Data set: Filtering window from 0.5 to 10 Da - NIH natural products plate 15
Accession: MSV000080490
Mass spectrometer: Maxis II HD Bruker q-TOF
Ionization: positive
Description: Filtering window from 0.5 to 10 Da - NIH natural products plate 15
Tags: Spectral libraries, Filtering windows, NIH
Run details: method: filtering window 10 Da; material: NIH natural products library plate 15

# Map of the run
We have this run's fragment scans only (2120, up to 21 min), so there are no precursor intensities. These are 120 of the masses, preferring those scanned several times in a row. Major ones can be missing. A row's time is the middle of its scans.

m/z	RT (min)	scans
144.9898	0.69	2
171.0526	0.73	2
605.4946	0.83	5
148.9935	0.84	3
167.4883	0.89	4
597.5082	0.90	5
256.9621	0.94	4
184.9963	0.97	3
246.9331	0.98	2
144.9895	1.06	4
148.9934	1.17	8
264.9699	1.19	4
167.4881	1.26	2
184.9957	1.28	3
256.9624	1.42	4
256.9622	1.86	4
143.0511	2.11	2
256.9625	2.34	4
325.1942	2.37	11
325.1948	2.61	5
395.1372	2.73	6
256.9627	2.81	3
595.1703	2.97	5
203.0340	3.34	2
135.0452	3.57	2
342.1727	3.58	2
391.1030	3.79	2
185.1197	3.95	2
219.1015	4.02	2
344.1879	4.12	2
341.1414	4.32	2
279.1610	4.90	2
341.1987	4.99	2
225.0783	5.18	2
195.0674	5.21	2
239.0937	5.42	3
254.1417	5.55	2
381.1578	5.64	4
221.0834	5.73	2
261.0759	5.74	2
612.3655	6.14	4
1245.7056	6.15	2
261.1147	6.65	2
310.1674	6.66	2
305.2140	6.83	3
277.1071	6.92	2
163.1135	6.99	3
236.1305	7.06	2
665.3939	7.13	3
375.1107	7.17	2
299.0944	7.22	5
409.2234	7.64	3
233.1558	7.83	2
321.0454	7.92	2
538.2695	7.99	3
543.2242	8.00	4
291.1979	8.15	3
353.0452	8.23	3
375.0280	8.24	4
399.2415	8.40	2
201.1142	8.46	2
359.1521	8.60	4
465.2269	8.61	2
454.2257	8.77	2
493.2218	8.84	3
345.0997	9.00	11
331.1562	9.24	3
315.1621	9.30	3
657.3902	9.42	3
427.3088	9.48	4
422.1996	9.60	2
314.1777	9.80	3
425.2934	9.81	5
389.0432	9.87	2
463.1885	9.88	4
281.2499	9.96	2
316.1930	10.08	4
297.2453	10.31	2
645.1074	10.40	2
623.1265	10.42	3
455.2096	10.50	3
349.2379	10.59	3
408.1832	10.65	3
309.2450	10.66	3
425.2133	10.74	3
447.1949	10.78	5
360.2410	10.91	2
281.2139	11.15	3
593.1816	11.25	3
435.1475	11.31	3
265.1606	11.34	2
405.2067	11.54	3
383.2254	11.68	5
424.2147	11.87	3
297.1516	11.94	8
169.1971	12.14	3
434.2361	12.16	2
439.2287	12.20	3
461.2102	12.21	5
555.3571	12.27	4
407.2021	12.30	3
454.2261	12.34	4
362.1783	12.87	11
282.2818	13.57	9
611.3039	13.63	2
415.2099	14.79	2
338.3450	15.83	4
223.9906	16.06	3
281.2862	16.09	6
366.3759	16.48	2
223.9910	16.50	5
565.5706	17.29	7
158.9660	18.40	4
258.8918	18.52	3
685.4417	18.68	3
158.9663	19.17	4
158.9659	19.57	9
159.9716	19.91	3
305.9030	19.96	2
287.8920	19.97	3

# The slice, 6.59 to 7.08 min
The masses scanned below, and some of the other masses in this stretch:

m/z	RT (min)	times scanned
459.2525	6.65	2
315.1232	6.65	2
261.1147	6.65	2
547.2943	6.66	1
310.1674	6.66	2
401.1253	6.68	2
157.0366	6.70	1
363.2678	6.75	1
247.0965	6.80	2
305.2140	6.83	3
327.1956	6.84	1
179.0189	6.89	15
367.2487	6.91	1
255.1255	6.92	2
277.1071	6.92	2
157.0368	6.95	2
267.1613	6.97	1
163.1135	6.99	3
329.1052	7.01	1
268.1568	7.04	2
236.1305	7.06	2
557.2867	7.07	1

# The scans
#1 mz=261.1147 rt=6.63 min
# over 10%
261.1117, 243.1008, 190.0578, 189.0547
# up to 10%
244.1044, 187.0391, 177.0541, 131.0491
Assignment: The ion is C15H17O4+. (p = 1.00). Class: Coumarins and derivatives.
Peak formulas, by exact mass:
189.0547 C11H9O3+ (C4H8O lost)
243.1008 C15H15O3+ (H2O lost)
261.1117 precursor

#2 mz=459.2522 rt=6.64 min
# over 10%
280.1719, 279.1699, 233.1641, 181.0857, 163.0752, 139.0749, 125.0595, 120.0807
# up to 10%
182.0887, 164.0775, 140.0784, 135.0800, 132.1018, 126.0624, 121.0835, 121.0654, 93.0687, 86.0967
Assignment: Ion formula probably C25H35N2O6+. (p = 0.59).
Peak formulas, by exact mass:
120.0807 C8H10N+
125.0595 C7H9O2+
132.1018 C6H14NO2+
139.0749 C8H11O2+
163.0752 C10H11O2+
181.0857 C10H13O3+
233.1641 C14H21N2O+
279.1699 C15H23N2O3+

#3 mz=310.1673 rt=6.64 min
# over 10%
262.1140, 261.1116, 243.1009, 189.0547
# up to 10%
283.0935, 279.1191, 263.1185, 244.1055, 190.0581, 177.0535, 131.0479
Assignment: Tentatively COc1ccc2ccc(=O)oc2c1CC(O)C(C)(C)OC or a related isomer (C16H20O5, [M+NH4]+). (p = 0.60). Class: Coumarins and derivatives.
Ranked candidates for C16H20O5 [M+NH4]+:
COc1ccc2ccc(=O)oc2c1CC(O)C(C)(C)OC (0.33)
other (0.67)
Peak formulas, by exact mass:
243.1009 C15H15O3+
261.1116 C15H17O4+

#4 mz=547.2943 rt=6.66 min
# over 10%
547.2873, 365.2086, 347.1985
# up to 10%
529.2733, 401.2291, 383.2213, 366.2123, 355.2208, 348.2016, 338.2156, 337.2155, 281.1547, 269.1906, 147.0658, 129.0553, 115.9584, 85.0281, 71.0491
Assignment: Small ions: 129.0553 C6H9O3+, 85.0281 C4H5O2+.

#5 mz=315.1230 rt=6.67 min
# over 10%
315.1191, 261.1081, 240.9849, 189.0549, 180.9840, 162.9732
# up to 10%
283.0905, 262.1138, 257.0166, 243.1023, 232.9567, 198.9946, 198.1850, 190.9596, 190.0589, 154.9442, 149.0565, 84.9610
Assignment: Appears at about the same time as scan 3, and the two masses fit one molecule, C16H20O5, as [M+NH4]+ there and [M+Na]+ here. That would make the ion C16H20NaO5+.

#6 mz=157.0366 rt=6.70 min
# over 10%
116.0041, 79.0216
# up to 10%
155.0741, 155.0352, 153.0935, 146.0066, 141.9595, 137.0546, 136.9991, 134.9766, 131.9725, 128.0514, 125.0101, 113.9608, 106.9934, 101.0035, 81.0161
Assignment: The ion is C4H13O2S2+. A better scan would help confirm this. (p = 0.97).
Peak formulas, by exact mass:
79.0216 C2H7OS+ (C2H6OS lost)
125.0101 C3H9OS2+ (CH4O lost)

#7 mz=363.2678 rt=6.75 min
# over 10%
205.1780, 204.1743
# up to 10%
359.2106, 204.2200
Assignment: Tentative formulas, best first: C21H35N2O3+, score 0.16.

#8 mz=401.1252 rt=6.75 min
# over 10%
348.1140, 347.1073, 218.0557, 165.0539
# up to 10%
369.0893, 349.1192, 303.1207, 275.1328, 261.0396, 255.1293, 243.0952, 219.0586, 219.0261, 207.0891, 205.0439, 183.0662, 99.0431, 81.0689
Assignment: Ion formula probably C19H22NaO8+. A better scan would help confirm this. (p = 0.87).
Peak formulas, by exact mass:
183.0662 C9H11O4+
218.0557 C10H11NaO4+•

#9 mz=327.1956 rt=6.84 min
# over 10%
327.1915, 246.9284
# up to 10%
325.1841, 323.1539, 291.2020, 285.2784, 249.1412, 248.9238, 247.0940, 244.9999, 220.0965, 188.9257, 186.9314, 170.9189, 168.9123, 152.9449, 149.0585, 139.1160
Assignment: Unknown.

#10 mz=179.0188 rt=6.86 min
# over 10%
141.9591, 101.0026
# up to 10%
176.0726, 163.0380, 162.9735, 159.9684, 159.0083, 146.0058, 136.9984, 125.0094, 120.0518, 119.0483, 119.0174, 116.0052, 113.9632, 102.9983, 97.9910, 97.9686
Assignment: The ion is C4H12NaO2S2+. A better scan would help confirm this. (p = 0.91).
Peak formulas, by exact mass:
101.0026 C2H6NaOS+ (C2H6OS lost)
125.0094 C3H9OS2+ (CH3NaO lost)

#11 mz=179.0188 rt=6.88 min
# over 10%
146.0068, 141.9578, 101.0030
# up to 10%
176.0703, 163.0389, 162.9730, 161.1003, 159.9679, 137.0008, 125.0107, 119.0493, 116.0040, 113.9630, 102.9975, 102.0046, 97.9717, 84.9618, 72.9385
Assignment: The ion is C4H12NaO2S2+. A better scan would help confirm this. (p = 0.91).
Peak formulas, by exact mass:
101.0030 C2H6NaOS+ (C2H6OS lost)

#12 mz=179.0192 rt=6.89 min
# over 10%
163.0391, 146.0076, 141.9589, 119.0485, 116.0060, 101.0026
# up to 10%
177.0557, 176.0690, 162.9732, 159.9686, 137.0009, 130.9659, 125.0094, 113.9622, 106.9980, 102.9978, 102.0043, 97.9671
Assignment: The ion is C4H12NaO2S2+. A better scan would help confirm this. (p = 0.90).
Peak formulas, by exact mass:
101.0026 C2H6NaOS+ (C2H6OS lost)
125.0094 C3H9OS2+ (CH3NaO lost)

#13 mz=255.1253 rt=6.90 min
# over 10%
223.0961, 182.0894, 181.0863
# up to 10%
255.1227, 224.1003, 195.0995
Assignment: C13H19O5+; most likely C13H18O5 as [M+H]+. No structure assigned. (p = 0.96).
Peak formulas, by exact mass:
181.0863 C10H13O3+ (C3H6O2 lost)
223.0961 C12H15O4+ (CH4O lost)
255.1227 precursor

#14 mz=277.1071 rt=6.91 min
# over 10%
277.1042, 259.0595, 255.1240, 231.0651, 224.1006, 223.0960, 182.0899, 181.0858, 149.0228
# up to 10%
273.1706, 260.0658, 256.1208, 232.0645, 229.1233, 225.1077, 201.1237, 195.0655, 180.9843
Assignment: Comes out with scan 13, and the two masses fit one molecule, C13H18O5, as [M+H]+ there and [M+Na]+ here. That would make the ion C13H18NaO5+.
Peak formulas, by exact mass:
149.0228 C8H5O3+
181.0858 C10H13O3+ (C3H5NaO2 lost)
223.0960 C12H15O4+ (CH3NaO lost)
277.1042 precursor

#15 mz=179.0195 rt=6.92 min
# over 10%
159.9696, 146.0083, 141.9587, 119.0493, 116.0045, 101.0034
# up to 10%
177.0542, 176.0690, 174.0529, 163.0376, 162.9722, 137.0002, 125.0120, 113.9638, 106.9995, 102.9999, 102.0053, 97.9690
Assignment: Ion formula probably C4H12NaO2S2+. A better scan would help confirm this. (p = 0.90).
Peak formulas, by exact mass:
101.0034 C2H6NaOS+ (C2H6OS lost)

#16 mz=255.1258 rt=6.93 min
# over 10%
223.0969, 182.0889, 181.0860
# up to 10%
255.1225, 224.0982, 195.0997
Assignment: C13H19O5+; most likely C13H18O5 as [M+H]+. No structure assigned. A better scan would help confirm this. (p = 0.88).
Peak formulas, by exact mass:
181.0860 C10H13O3+ (C3H6O2 lost)
223.0969 C12H15O4+ (CH4O lost)
255.1225 precursor

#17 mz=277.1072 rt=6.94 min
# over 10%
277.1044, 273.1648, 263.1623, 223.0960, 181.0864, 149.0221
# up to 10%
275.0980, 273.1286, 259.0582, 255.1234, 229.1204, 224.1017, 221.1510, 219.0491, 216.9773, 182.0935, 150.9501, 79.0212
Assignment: Appears at about the same time as scan 13, and together they fit one molecule, C13H18O5, as [M+H]+ there and [M+Na]+ here. The ion is then C13H18NaO5+.
Peak formulas, by exact mass:
149.0221 C6H6NaO3+
181.0864 C10H13O3+ (C3H5NaO2 lost)
223.0960 C12H15O4+ (CH3NaO lost)

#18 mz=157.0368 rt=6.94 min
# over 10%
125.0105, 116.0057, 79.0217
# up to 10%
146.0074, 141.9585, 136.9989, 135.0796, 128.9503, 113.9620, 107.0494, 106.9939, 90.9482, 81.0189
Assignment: The ion is C4H13O2S2+. A better scan would help confirm this. (p = 0.95).
Peak formulas, by exact mass:
79.0217 C2H7OS+ (C2H6OS lost)

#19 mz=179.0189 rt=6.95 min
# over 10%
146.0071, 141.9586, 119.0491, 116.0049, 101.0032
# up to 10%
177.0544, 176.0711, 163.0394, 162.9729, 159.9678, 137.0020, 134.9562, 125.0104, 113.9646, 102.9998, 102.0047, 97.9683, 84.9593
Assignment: The ion is C4H12NaO2S2+. A better scan would help confirm this. (p = 0.90).
Peak formulas, by exact mass:
101.0032 C2H6NaOS+ (C2H6OS lost)

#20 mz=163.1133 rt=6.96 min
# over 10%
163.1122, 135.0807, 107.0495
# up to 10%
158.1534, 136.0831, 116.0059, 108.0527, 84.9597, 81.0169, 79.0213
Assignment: The ion is C11H15O+. (p = 1.00).
Ranked candidates for C11H16O2 [M+H-H2O]+:
1-(4-ethoxyphenyl)propan-1-ol, CCOc1ccc(C(O)CC)cc1 (0.18)
other (0.82)
Peak formulas, by exact mass:
107.0495 C7H7O+ (C4H8 lost)
135.0807 C9H11O+ (C2H4 lost)
163.1122 precursor

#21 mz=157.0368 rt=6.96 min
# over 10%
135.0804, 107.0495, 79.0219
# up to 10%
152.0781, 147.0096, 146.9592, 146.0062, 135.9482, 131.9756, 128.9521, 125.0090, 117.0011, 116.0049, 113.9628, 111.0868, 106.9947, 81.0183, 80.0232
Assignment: The ion is C4H13O2S2+. A better scan would help confirm this. (p = 0.97).
Peak formulas, by exact mass:
79.0219 C2H7OS+ (C2H6OS lost)

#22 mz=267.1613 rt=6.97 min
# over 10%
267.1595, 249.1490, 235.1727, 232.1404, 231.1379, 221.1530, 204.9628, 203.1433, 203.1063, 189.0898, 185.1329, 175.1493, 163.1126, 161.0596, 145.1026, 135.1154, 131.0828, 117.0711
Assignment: C15H23O4+; most likely C15H22O4 as [M+H]+. No structure assigned. (p = 0.75).
Peak formulas, by exact mass:
163.1126 C11H15O+
175.1493 C13H19+ (C2H4O4 lost)
185.1329 C14H17+
203.1063 C13H15O2+
203.1433 C14H19O+ (CH2O2 + H2O lost)
221.1530 C14H21O2+ (CH2O2 lost)
231.1379 C15H19O2+ (2 H2O lost)
249.1490 C15H21O3+ (H2O lost)
267.1595 precursor

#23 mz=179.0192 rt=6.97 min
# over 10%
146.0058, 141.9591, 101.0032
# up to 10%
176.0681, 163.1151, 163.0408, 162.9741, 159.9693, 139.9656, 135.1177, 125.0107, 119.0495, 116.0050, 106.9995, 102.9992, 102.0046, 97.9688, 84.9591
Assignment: The ion is C4H12NaO2S2+. A better scan would help confirm this. (p = 0.91).
Peak formulas, by exact mass:
101.0032 C2H6NaOS+ (C2H6OS lost)

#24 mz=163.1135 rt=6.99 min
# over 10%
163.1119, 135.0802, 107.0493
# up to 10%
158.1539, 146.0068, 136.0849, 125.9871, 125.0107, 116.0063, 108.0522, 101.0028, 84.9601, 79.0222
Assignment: C11H15O+; most likely C11H14O as [M+H]+. No structure assigned. A better scan would help confirm this. (p = 0.74).
Peak formulas, by exact mass:
107.0493 C7H7O+ (C4H8 lost)
135.0802 C9H11O+ (C2H4 lost)
163.1119 precursor

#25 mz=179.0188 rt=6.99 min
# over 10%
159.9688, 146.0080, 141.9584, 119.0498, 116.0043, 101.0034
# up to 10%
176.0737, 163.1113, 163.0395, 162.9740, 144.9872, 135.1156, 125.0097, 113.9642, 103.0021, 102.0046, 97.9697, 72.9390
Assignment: The ion is C4H12NaO2S2+. A better scan would help confirm this. (p = 0.91).
Peak formulas, by exact mass:
101.0034 C2H6NaOS+ (C2H6OS lost)
125.0097 C3H9OS2+ (CH3NaO lost)

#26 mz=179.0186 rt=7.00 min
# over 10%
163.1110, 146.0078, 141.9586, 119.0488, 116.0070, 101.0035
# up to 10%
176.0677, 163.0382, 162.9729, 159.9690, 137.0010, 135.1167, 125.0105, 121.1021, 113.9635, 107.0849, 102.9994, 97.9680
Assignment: The ion is C4H12NaO2S2+. A better scan would help confirm this. (p = 0.91).
Peak formulas, by exact mass:
101.0035 C2H6NaOS+ (C2H6OS lost)

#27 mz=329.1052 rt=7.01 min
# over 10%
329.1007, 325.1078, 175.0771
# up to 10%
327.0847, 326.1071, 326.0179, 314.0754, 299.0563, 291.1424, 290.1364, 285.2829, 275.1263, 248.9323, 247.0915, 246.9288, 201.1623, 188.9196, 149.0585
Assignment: No annotation.

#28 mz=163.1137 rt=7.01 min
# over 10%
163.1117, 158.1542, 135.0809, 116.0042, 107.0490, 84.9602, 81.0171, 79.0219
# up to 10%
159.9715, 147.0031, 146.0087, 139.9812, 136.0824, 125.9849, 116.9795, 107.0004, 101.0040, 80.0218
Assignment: C11H15O+; most likely C11H14O as [M+H]+. No structure assigned. A better scan would help confirm this. (p = 0.76).
Peak formulas, by exact mass:
107.0490 C7H7O+ (C4H8 lost)
135.0809 C9H11O+ (C2H4 lost)
163.1117 precursor

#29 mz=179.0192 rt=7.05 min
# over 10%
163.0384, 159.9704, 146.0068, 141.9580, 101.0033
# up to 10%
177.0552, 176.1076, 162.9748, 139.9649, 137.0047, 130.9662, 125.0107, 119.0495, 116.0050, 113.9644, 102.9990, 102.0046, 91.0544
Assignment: Ion formula probably C4H12NaO2S2+. A better scan would help confirm this. (p = 0.90).
Peak formulas, by exact mass:
101.0033 C2H6NaOS+ (C2H6OS lost)

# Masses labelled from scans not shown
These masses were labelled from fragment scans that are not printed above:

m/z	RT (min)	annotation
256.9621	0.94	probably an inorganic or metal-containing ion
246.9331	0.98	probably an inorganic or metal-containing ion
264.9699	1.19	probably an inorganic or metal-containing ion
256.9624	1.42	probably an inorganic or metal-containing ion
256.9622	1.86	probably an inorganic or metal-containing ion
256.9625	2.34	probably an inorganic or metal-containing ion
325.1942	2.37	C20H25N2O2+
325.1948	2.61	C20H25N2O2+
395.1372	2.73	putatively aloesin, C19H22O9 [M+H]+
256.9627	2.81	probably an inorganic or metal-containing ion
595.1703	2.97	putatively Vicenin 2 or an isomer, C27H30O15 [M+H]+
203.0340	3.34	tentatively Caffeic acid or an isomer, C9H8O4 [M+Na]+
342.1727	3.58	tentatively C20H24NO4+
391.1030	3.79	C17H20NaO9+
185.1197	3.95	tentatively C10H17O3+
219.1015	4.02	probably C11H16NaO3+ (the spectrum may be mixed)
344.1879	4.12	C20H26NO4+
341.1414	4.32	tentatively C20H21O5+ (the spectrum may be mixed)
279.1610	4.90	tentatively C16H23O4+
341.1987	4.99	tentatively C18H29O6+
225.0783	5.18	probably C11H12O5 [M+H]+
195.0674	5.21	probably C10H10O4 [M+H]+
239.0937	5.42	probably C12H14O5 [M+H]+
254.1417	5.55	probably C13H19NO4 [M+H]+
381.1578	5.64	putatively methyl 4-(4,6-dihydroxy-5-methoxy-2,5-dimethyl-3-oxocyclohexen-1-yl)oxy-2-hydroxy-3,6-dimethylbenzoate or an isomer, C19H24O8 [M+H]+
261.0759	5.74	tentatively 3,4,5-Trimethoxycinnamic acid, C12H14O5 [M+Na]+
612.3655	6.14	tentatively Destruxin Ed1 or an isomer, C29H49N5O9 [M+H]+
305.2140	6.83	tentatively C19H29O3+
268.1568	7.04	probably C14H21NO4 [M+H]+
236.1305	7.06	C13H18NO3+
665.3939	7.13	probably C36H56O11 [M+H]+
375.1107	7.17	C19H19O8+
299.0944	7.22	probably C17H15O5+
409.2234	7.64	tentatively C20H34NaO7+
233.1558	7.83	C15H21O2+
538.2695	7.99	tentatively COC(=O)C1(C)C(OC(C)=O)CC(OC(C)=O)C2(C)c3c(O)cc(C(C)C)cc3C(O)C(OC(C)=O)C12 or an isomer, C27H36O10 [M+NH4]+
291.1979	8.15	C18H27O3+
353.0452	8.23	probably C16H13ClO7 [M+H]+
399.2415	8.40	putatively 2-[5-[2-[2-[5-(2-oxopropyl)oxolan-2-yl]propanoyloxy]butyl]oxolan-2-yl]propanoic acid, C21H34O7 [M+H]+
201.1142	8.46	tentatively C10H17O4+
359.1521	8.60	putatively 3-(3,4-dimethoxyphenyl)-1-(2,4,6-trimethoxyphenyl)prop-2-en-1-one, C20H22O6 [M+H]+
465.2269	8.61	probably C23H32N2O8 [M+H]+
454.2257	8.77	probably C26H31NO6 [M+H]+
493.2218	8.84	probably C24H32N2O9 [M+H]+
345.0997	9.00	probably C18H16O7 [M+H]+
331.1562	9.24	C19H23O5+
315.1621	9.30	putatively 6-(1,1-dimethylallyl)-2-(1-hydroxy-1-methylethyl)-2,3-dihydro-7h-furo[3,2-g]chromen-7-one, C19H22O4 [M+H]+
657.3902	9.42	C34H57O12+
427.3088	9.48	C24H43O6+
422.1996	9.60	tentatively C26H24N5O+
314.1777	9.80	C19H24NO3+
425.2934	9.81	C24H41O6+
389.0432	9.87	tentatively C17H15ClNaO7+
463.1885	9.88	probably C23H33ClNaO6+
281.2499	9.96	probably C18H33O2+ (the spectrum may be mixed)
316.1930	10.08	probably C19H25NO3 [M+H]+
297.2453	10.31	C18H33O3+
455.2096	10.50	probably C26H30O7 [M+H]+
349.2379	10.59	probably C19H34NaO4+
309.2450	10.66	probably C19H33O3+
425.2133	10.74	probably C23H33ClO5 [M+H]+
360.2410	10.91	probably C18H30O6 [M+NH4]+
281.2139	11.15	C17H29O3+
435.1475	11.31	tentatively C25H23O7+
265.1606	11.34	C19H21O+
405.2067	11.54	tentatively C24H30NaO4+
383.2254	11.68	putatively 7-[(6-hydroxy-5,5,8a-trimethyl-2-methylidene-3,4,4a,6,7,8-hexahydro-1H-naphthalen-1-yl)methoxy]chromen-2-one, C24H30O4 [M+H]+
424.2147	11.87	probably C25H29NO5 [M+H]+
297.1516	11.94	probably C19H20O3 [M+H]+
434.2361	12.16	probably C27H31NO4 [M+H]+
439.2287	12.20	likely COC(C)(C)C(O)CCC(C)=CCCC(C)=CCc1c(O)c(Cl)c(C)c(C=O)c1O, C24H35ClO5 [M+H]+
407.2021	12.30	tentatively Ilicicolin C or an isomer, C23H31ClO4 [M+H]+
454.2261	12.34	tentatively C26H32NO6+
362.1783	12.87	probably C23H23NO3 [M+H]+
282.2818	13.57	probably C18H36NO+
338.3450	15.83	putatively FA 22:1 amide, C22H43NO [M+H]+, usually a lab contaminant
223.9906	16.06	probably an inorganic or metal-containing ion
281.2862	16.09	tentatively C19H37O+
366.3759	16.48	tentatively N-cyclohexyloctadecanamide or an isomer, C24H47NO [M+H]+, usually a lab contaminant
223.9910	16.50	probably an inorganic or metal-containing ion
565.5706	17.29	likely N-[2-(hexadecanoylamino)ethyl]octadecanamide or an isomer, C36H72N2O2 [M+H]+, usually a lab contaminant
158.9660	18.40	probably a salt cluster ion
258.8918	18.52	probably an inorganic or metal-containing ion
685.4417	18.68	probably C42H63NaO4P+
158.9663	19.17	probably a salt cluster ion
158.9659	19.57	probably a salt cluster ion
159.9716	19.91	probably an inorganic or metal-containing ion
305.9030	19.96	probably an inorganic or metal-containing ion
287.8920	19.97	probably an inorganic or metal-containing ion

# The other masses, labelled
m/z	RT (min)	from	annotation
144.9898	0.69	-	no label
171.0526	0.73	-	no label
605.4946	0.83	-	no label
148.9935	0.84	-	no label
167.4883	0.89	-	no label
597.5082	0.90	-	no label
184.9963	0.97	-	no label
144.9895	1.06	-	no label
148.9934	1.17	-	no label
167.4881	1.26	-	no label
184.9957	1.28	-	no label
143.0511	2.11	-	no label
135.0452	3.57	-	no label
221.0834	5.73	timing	probably [M+H-H2O]+ of the molecule that gives 261.0759 (tentatively 3,4,5-Trimethoxycinnamic acid)
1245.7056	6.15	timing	probably [2M+Na]+ of the molecule that gives 612.3655 (tentatively Destruxin Ed1 or an isomer)
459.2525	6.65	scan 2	tentatively C25H35N2O6+
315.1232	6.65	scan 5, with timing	probably [M+Na]+ of the molecule that gives 310.1674 (tentatively COc1ccc2ccc(=O)oc2c1CC(O)C(C)(C)OC or an isomer)
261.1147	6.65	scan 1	C15H17O4+
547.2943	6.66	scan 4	no label
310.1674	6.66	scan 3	tentatively COc1ccc2ccc(=O)oc2c1CC(O)C(C)(C)OC or an isomer, C16H20O5 [M+NH4]+
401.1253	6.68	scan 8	tentatively C19H22NaO8+
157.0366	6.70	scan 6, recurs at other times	probably C4H13O2S2+ (perhaps background, or a peak's tail)
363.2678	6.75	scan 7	no label
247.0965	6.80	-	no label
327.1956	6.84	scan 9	no label
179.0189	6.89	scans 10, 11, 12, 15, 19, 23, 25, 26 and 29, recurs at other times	probably C4H12NaO2S2+ (perhaps background, or a peak's tail)
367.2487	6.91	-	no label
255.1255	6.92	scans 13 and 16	probably C13H18O5 [M+H]+
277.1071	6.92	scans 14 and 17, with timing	probably [M+Na]+ of the molecule that gives 255.1255 (C13H18O5)
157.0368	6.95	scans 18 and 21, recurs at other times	probably C4H13O2S2+ (perhaps background, or a peak's tail)
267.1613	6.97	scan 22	probably C15H22O4 [M+H]+
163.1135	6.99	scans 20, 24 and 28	probably C11H14O [M+H]+
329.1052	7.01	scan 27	no label
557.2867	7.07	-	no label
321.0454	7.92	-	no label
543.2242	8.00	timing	probably [M+Na]+ of the molecule that gives 538.2695 (C27H36O10)
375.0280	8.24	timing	probably [M+Na]+ of the molecule that gives 353.0452 (C16H13ClO7)
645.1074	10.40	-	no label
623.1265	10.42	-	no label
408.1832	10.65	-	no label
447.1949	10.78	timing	probably [M+Na]+ of the molecule that gives 425.2133 (C23H33ClO5)
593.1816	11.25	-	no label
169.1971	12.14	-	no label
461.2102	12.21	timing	probably [M+Na]+ of the molecule that gives 439.2287 (C24H35ClO5)
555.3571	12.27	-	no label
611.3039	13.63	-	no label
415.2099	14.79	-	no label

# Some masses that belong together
- At 5.74 min, 2 masses probably come from one molecule, tentatively 3,4,5-Trimethoxycinnamic acid (C12H14O5): 261.0759 [M+Na]+ and 221.0834 [M+H-H2O]+.
- At 6.14 min, 2 masses probably come from one molecule, tentatively Destruxin Ed1 or an isomer (C29H49N5O9): 612.3655 [M+H]+ and 1245.7056 [2M+Na]+.
- At 6.66 min, 2 masses probably come from one molecule, tentatively COc1ccc2ccc(=O)oc2c1CC(O)C(C)(C)OC or an isomer (C16H20O5): 310.1674 [M+NH4]+ and 315.1232 [M+Na]+.
- At 6.92 min, 2 masses probably come from one molecule, C13H18O5: 255.1255 [M+H]+ and 277.1071 [M+Na]+.
- At 7.99 min, 2 masses probably come from one molecule, tentatively COC(=O)C1(C)C(OC(C)=O)CC(OC(C)=O)C2(C)c3c(O)cc(C(C)C)cc3C(O)C(OC(C)=O)C12 or an isomer (C27H36O10): 538.2695 [M+NH4]+ and 543.2242 [M+Na]+.
- At 8.23 min, 2 masses probably come from one molecule, C16H13ClO7: 353.0452 [M+H]+ and 375.0280 [M+Na]+.
- At 10.74 min, 2 masses probably come from one molecule, C23H33ClO5: 425.2133 [M+H]+ and 447.1949 [M+Na]+.
- At 12.20 min, 2 masses probably come from one molecule, likely COC(C)(C)C(O)CCC(C)=CCCC(C)=CCc1c(O)c(Cl)c(C)c(C=O)c1O (C24H35ClO5): 439.2287 [M+H]+ and 461.2102 [M+Na]+.